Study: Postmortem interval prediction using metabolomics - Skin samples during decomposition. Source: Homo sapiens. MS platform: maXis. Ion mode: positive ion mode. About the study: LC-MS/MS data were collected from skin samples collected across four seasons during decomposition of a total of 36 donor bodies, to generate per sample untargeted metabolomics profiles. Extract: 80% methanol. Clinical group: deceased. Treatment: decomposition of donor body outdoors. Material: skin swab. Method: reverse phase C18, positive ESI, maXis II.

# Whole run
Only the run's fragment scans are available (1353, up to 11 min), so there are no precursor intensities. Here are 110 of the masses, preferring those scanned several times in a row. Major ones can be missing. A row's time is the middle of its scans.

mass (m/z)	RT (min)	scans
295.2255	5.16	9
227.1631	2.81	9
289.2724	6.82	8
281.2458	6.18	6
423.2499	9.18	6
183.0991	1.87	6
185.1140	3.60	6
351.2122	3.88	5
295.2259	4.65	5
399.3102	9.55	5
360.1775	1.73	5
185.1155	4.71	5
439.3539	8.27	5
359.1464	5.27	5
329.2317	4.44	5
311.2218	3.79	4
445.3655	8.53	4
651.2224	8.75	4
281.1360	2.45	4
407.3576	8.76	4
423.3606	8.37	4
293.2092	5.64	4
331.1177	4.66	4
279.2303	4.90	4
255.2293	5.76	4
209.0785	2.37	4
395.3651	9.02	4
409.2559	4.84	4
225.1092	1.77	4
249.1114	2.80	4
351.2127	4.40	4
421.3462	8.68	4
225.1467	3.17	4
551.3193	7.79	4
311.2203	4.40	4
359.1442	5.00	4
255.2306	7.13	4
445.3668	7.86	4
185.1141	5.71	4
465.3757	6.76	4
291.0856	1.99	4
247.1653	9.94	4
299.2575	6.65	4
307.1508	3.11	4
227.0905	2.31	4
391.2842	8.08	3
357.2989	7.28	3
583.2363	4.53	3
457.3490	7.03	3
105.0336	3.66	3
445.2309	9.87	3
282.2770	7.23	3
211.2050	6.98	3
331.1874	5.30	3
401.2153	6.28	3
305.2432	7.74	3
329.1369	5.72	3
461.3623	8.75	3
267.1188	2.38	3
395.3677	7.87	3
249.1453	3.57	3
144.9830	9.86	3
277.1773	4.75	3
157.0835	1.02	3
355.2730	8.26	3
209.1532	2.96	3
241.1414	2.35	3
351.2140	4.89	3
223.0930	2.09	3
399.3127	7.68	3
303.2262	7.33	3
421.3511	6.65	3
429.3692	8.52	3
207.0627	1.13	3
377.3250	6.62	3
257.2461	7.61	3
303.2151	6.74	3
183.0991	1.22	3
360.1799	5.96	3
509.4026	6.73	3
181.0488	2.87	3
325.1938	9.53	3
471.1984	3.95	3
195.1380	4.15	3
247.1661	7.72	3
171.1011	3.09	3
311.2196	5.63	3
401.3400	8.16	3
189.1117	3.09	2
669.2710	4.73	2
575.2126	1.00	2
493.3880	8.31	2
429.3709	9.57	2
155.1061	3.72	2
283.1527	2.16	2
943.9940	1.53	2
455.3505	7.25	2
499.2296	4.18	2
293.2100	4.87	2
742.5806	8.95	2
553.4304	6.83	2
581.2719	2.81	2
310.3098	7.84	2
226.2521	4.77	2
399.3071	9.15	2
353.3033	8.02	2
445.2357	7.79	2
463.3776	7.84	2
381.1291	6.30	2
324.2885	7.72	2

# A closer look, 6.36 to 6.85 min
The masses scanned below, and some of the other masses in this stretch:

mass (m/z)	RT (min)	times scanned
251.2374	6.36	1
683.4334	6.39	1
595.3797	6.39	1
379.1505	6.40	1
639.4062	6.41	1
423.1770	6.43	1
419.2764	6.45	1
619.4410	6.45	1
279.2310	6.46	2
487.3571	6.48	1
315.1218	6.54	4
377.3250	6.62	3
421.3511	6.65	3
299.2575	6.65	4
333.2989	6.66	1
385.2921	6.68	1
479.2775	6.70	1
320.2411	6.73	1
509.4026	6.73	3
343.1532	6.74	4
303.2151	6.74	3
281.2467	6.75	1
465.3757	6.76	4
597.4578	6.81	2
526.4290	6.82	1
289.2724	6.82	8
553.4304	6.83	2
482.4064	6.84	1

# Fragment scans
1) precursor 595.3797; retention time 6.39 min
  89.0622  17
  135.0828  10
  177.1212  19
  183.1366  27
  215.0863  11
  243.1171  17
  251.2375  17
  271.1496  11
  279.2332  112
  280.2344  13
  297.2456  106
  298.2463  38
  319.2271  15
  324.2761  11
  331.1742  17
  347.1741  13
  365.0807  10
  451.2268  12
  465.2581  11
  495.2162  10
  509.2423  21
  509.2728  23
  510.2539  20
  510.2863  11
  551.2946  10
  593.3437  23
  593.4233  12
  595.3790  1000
Tentative composition C31H56NaO9+. Another ion of the same compound would help confirm this. (p = 0.54).
Assigned peaks: 595.3790 = C31H56NaO9+ precursor | 509.2728 = C25H42NaO9+ (loss of C6H14) | 451.2268 = C22H36NaO8+ (loss of C9H20O) | 347.1741 = C16H27O8+ | 297.2456 = C18H33O3+ | 279.2332 = C18H31O2+ | 251.2375 = C17H31O+ | 215.0863 = C17H11+

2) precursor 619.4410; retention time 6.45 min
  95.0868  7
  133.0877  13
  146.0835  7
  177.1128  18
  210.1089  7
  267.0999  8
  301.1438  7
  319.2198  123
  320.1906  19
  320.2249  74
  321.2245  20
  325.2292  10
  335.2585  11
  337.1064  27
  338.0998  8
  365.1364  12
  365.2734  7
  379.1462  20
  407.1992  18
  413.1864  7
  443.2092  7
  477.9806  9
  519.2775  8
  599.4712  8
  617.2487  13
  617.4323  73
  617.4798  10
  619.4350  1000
Tentative composition C31H64NaO10+. Another ion of the same compound would help confirm this.

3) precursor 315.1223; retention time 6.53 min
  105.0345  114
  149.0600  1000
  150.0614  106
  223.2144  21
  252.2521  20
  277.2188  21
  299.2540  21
Likely Diethylene glycol dibenzoate, O=C(OCCOCCOC(=O)c1ccccc1)c1ccccc1 (C18H18O5, [M+H]+). A better scan would help confirm this. (p = 0.87).
Possible structures for C18H18O5 [M+H]+ (probability): Diethylene glycol dibenzoate, O=C(OCCOCCOC(=O)c1ccccc1)c1ccccc1 (0.87) | other (0.13)
Assigned peaks: 149.0600 = C9H9O2+ (loss of C9H10O3) | 105.0345 = C7H5O+ benzoyl

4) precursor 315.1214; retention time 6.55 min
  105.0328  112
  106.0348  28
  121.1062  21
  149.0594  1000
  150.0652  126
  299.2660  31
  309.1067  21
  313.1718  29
Likely Diethylene glycol dibenzoate, O=C(OCCOCCOC(=O)c1ccccc1)c1ccccc1 (C18H18O5, [M+H]+). A better scan would help confirm this. (p = 0.87).
Possible structures for C18H18O5 [M+H]+ (probability): Diethylene glycol dibenzoate, O=C(OCCOCCOC(=O)c1ccccc1)c1ccccc1 (0.87) | other (0.13)
Assigned peaks: 149.0594 = C9H9O2+ (loss of C9H10O3) | 105.0328 = C7H5O+ benzoyl

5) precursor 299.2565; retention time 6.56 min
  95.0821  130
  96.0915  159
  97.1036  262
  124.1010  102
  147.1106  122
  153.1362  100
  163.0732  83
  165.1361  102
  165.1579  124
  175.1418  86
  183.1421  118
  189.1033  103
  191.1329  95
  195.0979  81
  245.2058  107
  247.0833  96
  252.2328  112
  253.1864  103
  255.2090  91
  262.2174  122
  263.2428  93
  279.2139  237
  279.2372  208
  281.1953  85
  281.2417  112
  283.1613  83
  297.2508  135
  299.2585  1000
Tentative composition C18H35O3+. A better scan would help confirm this. Some main peaks are unassigned, so the spectrum may be mixed.

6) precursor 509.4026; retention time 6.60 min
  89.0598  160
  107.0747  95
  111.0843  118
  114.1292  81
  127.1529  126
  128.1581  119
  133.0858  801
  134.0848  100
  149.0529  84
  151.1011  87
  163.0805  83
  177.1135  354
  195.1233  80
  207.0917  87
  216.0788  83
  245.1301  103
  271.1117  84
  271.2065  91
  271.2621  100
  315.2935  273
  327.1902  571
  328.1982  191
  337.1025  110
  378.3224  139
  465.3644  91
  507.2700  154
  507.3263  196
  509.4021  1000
Tentative composition C27H57O8+. A better scan would help confirm this.

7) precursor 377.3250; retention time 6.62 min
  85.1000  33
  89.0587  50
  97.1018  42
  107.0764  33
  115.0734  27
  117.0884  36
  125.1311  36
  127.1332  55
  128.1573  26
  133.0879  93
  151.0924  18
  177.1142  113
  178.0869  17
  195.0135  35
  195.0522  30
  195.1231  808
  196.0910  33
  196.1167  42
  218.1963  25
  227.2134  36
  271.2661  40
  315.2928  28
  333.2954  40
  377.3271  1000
Tentatively 2-[2-[2-(2-tridecoxyethoxy)ethoxy]ethoxy]ethanol, CCCCCCCCCCCCCOCCOCCOCCOCCO or a related isomer (C21H44O5, [M+H]+). (p = 0.51). Class: Organooxygen compounds.
Assigned peaks: 377.3271 = C21H45O5+ precursor | 271.2661 = C17H35O2+ (loss of C4H10O3) | 195.1231 = C8H19O5+ (loss of C13H26) | 125.1311 = C9H17+ | 97.1018 = C7H13+ | 85.1000 = C6H13+

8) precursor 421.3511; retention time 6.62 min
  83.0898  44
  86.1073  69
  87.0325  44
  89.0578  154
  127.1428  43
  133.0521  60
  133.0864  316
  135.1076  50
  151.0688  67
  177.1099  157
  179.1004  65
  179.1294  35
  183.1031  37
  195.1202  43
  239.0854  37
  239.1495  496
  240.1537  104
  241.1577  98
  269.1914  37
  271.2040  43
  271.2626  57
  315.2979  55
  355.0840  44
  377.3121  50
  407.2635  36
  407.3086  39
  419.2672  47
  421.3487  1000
Tentative composition C23H49O6+. (p = 0.63).
Possible structures for C23H48O6 [M+H]+ (probability): 2-[2-[2-[2-(2-tridecoxyethoxy)ethoxy]ethoxy]ethoxy]ethanol, CCCCCCCCCCCCCOCCOCCOCCOCCOCCO (0.08) | CCCCCCCOCCOCCOCCOCCOCCOCCCCCC (0.03) | other (0.89)
Assigned peaks: 421.3487 = C23H49O6+ precursor | 271.2626 = C17H35O2+ (loss of C6H14O4) | 239.1495 = C10H23O6+ (loss of C13H26) | 183.1031 = C10H15O3+ | 179.1294 = C8H19O4+

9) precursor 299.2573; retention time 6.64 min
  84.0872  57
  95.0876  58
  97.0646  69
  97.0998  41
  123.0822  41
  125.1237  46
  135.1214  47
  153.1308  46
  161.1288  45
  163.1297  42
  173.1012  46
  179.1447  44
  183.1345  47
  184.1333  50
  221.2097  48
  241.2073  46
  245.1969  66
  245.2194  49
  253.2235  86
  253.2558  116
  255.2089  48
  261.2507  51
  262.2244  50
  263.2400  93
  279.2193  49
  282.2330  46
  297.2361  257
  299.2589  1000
Tentative composition C18H35O3+.

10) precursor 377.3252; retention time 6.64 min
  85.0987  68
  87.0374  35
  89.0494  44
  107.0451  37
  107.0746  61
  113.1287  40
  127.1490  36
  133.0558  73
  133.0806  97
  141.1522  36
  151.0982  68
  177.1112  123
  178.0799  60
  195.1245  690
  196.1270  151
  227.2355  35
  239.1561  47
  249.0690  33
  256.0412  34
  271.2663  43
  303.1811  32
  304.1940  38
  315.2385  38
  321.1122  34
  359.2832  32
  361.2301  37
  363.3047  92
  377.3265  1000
Likely formula C21H44O5 ([M+H]+, ion C21H45O5+). (p = 0.89).
Possible structures for C21H44O5 [M+H]+ (probability): 2-[2-[2-(2-tridecoxyethoxy)ethoxy]ethoxy]ethanol, CCCCCCCCCCCCCOCCOCCOCCOCCO (0.38) | 2-[2-[2-(2-tridecan-6-yloxyethoxy)ethoxy]ethoxy]ethanol, CCCCCCCC(CCCCC)OCCOCCOCCOCCO (0.06) | 2-[2-[2-(2-tridecan-7-yloxyethoxy)ethoxy]ethoxy]ethanol, CCCCCCC(CCCCCC)OCCOCCOCCOCCO (0.05) | 2-[2-[2-(2-tridecan-5-yloxyethoxy)ethoxy]ethoxy]ethanol, CCCCCCCCC(CCCC)OCCOCCOCCOCCO (0.04) | other (0.47)
Assigned peaks: 377.3265 = C21H45O5+ precursor | 271.2663 = C17H35O2+ (loss of C4H10O3) | 227.2355 = C15H31O+ (loss of C6H14O4) | 195.1245 = C8H19O5+ (loss of C13H26) | 151.0982 = C6H15O4+ | 127.1490 = C9H19+

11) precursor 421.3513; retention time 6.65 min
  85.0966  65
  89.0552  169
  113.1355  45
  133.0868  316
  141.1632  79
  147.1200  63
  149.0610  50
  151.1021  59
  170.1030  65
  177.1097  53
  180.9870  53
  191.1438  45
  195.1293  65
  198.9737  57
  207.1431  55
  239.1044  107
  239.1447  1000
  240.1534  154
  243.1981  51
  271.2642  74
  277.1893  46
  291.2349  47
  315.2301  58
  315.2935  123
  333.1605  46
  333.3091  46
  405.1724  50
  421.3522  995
Tentative composition C23H49O6+. A better scan would help confirm this. Some main peaks are unassigned, so the spectrum may be mixed.

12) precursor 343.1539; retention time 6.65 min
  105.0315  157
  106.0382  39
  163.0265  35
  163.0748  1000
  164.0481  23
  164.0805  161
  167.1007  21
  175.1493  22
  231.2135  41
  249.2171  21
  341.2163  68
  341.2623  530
Likely Di(propylene glycol) dibenzoate, CC(COCC(C)OC(=O)c1ccccc1)OC(=O)c1ccccc1 or a close isomer (C20H22O5, [M+H]+). A better scan would help confirm this. (p = 0.73).
Possible structures for C20H22O5 [M+H]+ (probability): Di(propylene glycol) dibenzoate, CC(COCC(C)OC(=O)c1ccccc1)OC(=O)c1ccccc1 (0.40) | 2-(2-benzoyloxypropoxy)propyl benzoate, CC(COC(=O)c1ccccc1)OCC(C)OC(=O)c1ccccc1 (0.09) | 3-(3-benzoyloxypropoxy)propyl benzoate, O=C(OCCCOCCCOC(=O)c1ccccc1)c1ccccc1 (0.08) | 2-(1-benzoyloxypropan-2-yloxy)propyl benzoate, CC(COC(=O)c1ccccc1)OC(C)COC(=O)c1ccccc1 (0.07) | other (0.36)
Assigned peaks: 163.0748 = C10H11O2+ (loss of C10H12O3)

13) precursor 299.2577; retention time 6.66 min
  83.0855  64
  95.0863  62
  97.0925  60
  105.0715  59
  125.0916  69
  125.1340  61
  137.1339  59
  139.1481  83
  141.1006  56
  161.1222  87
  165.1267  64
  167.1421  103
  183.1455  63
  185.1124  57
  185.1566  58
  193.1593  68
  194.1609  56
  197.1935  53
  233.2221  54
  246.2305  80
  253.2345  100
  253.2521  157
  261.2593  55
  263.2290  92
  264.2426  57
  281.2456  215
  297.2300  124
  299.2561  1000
Tentative composition C18H35O3+.

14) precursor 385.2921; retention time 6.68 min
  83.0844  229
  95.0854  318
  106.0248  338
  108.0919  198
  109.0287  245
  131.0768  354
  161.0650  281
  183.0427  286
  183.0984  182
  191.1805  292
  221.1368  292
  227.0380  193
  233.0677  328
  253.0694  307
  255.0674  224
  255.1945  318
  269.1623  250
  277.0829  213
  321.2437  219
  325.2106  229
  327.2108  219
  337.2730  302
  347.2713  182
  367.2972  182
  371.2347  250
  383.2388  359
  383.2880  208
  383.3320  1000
Tentative composition C22H41O5+. A better scan would help confirm this.

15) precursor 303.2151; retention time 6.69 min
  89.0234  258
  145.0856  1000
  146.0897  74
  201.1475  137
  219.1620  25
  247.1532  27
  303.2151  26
Likely dibutyl 2-butoxybutanedioate, CCCCOC(=O)CC(OCCCC)C(=O)OCCCC (C16H30O5, [M+H]+). (p = 0.72).
Possible structures for C16H30O5 [M+H]+ (probability): dibutyl 2-butoxybutanedioate, CCCCOC(=O)CC(OCCCC)C(=O)OCCCC (0.72) | bis(2-methylpropyl) 2-(2-methylpropoxy)butanedioate, CC(C)COC(=O)CC(OCC(C)C)C(=O)OCC(C)C (0.03) | other (0.25)
Assigned peaks: 303.2151 = C16H31O5+ precursor | 201.1475 = C11H21O3+ (loss of C5H10O2) | 145.0856 = C7H13O3+ (loss of C9H18O2) | 89.0234 = C3H5O3+

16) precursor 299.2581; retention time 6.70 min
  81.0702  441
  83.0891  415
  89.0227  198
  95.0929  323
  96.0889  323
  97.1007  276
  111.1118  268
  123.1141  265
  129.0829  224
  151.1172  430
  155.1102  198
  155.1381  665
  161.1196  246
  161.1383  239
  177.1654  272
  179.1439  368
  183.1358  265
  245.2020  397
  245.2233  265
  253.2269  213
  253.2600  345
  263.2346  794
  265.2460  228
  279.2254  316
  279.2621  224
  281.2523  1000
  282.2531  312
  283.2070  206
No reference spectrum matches. Formula: undetermined. Low-mass fragments fit 97.1007 C7H13+, 89.0227 C3H5O3+.

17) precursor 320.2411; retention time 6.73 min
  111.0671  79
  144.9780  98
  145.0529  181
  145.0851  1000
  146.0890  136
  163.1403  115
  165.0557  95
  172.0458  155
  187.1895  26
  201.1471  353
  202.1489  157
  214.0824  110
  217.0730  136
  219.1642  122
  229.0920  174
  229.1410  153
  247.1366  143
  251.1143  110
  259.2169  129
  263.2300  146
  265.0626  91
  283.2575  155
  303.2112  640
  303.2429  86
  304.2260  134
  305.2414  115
Comes out with scan 15, and together they fit one molecule, C16H30O5, as [M+H]+ there and [M+NH4]+ here. That would make the ion C16H34NO5+.

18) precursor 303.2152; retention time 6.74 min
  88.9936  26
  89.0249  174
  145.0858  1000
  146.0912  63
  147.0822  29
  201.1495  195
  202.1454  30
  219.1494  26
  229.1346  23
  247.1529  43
Tentatively dibutyl 2-butoxybutanedioate, CCCCOC(=O)CC(OCCCC)C(=O)OCCCC (C16H30O5, [M+H]+). (p = 0.70).
Possible structures for C16H30O5 [M+H]+ (probability): dibutyl 2-butoxybutanedioate, CCCCOC(=O)CC(OCCCC)C(=O)OCCCC (0.70) | bis(2-methylpropyl) 2-(2-methylpropoxy)butanedioate, CC(C)COC(=O)CC(OCC(C)C)C(=O)OCC(C)C (0.03) | other (0.27)
Assigned peaks: 247.1529 = C12H23O5+ (loss of C4H8) | 201.1495 = C11H21O3+ (loss of C5H10O2) | 145.0858 = C7H13O3+ (loss of C9H18O2) | 89.0249 = C3H5O3+

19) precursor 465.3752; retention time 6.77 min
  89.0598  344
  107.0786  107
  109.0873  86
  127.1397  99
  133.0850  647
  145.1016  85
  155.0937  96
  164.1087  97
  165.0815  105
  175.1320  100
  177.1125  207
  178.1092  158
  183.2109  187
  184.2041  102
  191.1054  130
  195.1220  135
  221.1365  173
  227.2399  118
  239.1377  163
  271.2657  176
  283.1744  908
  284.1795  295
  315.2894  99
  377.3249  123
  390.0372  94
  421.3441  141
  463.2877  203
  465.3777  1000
Tentative composition C25H53O7+. A better scan would help confirm this. (p = 0.79).
Possible structures for C25H52O7 [M+H]+ (probability): CCCCCCCCCCCCCOCCOCCOCCOCCOCCOCCO (0.21) | CCCCCCCCC(CCCC)OCCOCCOCCOCCOCCOCCO (0.05) | CC(C)CCCCCCCCCCOCCOCCOCCOCCOCCOCCO (0.04) | CCCCCCCC(CCCCC)OCCOCCOCCOCCOCCOCCO (0.04) | CCCCCCC(CCCCC)COCCOCCOCCOCCOCCOCCO (0.04) | other (0.62)
Assigned peaks: 465.3777 = C25H53O7+ precursor | 377.3249 = C21H45O5+ (loss of C4H8O2) | 315.2894 = C19H39O3+ (loss of C6H14O4) | 283.1744 = C12H27O7+ (loss of C13H26) | 271.2657 = C17H35O2+ (loss of C8H18O5) | 195.1220 = C8H19O5+ | 191.1054 = C12H15O2+ | 183.2109 = C13H27+ | 175.1320 = C9H19O3+ | 145.1016 = C11H13+

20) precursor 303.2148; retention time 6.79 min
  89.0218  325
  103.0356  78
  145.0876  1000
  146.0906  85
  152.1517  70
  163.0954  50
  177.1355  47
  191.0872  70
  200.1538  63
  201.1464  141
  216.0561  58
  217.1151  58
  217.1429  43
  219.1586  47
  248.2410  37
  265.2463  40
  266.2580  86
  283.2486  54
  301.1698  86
Likely formula C16H30O5 ([M+H]+, ion C16H31O5+). A better scan would help confirm this. (p = 0.88).
Possible structures for C16H30O5 [M+H]+ (probability): dibutyl 2-butoxybutanedioate, CCCCOC(=O)CC(OCCCC)C(=O)OCCCC (0.25) | bis(2-methylpropyl) 2-(2-methylpropoxy)butanedioate, CC(C)COC(=O)CC(OCC(C)C)C(=O)OCC(C)C (0.06) | other (0.69)
Assigned peaks: 219.1586 = C11H23O4+ (loss of C5H8O) | 217.1429 = C11H21O4+ (loss of C5H10O) | 201.1464 = C11H21O3+ (loss of C5H10O2) | 163.0954 = C7H15O4+ (loss of C9H16O) | 145.0876 = C7H13O3+ (loss of C9H18O2) | 89.0218 = C3H5O3+

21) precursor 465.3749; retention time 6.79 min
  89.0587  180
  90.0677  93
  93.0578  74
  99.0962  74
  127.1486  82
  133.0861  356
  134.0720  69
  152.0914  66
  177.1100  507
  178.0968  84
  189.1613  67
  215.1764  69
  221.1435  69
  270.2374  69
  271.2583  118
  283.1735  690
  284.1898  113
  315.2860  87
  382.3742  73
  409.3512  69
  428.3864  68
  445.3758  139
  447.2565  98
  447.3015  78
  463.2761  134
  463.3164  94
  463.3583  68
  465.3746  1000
Tentative composition C25H53O7+. A better scan would help confirm this.

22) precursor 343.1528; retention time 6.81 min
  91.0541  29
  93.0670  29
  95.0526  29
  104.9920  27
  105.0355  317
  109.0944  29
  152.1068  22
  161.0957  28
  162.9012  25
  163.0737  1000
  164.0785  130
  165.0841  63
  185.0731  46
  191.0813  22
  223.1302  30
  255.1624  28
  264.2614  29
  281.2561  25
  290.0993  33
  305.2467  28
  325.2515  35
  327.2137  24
Tentatively Di(propylene glycol) dibenzoate, CC(COCC(C)OC(=O)c1ccccc1)OC(=O)c1ccccc1 or a related isomer (C20H22O5, [M+H]+). A better scan would help confirm this. (p = 0.68).
Possible structures for C20H22O5 [M+H]+ (probability): Di(propylene glycol) dibenzoate, CC(COCC(C)OC(=O)c1ccccc1)OC(=O)c1ccccc1 (0.44) | 2-(2-benzoyloxypropoxy)propyl benzoate, CC(COC(=O)c1ccccc1)OCC(C)OC(=O)c1ccccc1 (0.07) | 3-(3-benzoyloxypropoxy)propyl benzoate, O=C(OCCCOCCCOC(=O)c1ccccc1)c1ccccc1 (0.06) | other (0.43)
Assigned peaks: 163.0737 = C10H11O2+ (loss of C10H12O3)

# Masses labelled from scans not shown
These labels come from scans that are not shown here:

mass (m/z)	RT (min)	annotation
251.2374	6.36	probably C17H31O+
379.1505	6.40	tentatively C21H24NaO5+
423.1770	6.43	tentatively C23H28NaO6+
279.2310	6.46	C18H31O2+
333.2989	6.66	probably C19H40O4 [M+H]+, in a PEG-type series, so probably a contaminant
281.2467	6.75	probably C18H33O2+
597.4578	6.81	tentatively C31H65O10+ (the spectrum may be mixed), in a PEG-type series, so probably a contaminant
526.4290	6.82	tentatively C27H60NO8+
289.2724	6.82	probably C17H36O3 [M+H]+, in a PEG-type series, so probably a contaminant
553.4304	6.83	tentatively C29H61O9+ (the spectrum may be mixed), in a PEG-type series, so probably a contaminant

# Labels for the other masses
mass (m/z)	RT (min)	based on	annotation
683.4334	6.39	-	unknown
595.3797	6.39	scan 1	tentatively C31H56NaO9+
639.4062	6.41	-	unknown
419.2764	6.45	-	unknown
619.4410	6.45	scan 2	tentatively C31H64NaO10+
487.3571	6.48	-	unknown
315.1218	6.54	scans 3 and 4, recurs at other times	likely Diethylene glycol dibenzoate, C18H18O5 [M+H]+, usually a lab contaminant (perhaps background, or a peak's tail)
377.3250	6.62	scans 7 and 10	tentatively 2-[2-[2-(2-tridecoxyethoxy)ethoxy]ethoxy]ethanol or an isomer, C21H44O5 [M+H]+, usually a lab contaminant
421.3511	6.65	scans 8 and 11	tentatively C23H49O6+, in a PEG-type series, so probably a contaminant
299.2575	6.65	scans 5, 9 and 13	tentatively C18H35O3+ (the spectrum may be mixed)
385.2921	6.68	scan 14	tentatively C22H41O5+
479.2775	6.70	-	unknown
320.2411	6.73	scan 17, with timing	probably [M+NH4]+ of the molecule that gives 303.2151 (likely dibutyl 2-butoxybutanedioate), usually a lab contaminant
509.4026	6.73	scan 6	tentatively C27H57O8+, in a PEG-type series, so probably a contaminant
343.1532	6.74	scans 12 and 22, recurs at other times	likely Di(propylene glycol) dibenzoate or an isomer, C20H22O5 [M+H]+, usually a lab contaminant (perhaps background, or a peak's tail)
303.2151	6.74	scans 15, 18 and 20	likely dibutyl 2-butoxybutanedioate, C16H30O5 [M+H]+, usually a lab contaminant
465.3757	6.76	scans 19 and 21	tentatively C25H53O7+, in a PEG-type series, so probably a contaminant
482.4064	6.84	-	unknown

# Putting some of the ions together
- At 6.74 min, 2 masses probably come from one molecule, likely dibutyl 2-butoxybutanedioate (C16H30O5), usually a lab contaminant: 303.2151 [M+H]+ and 320.2411 [M+NH4]+.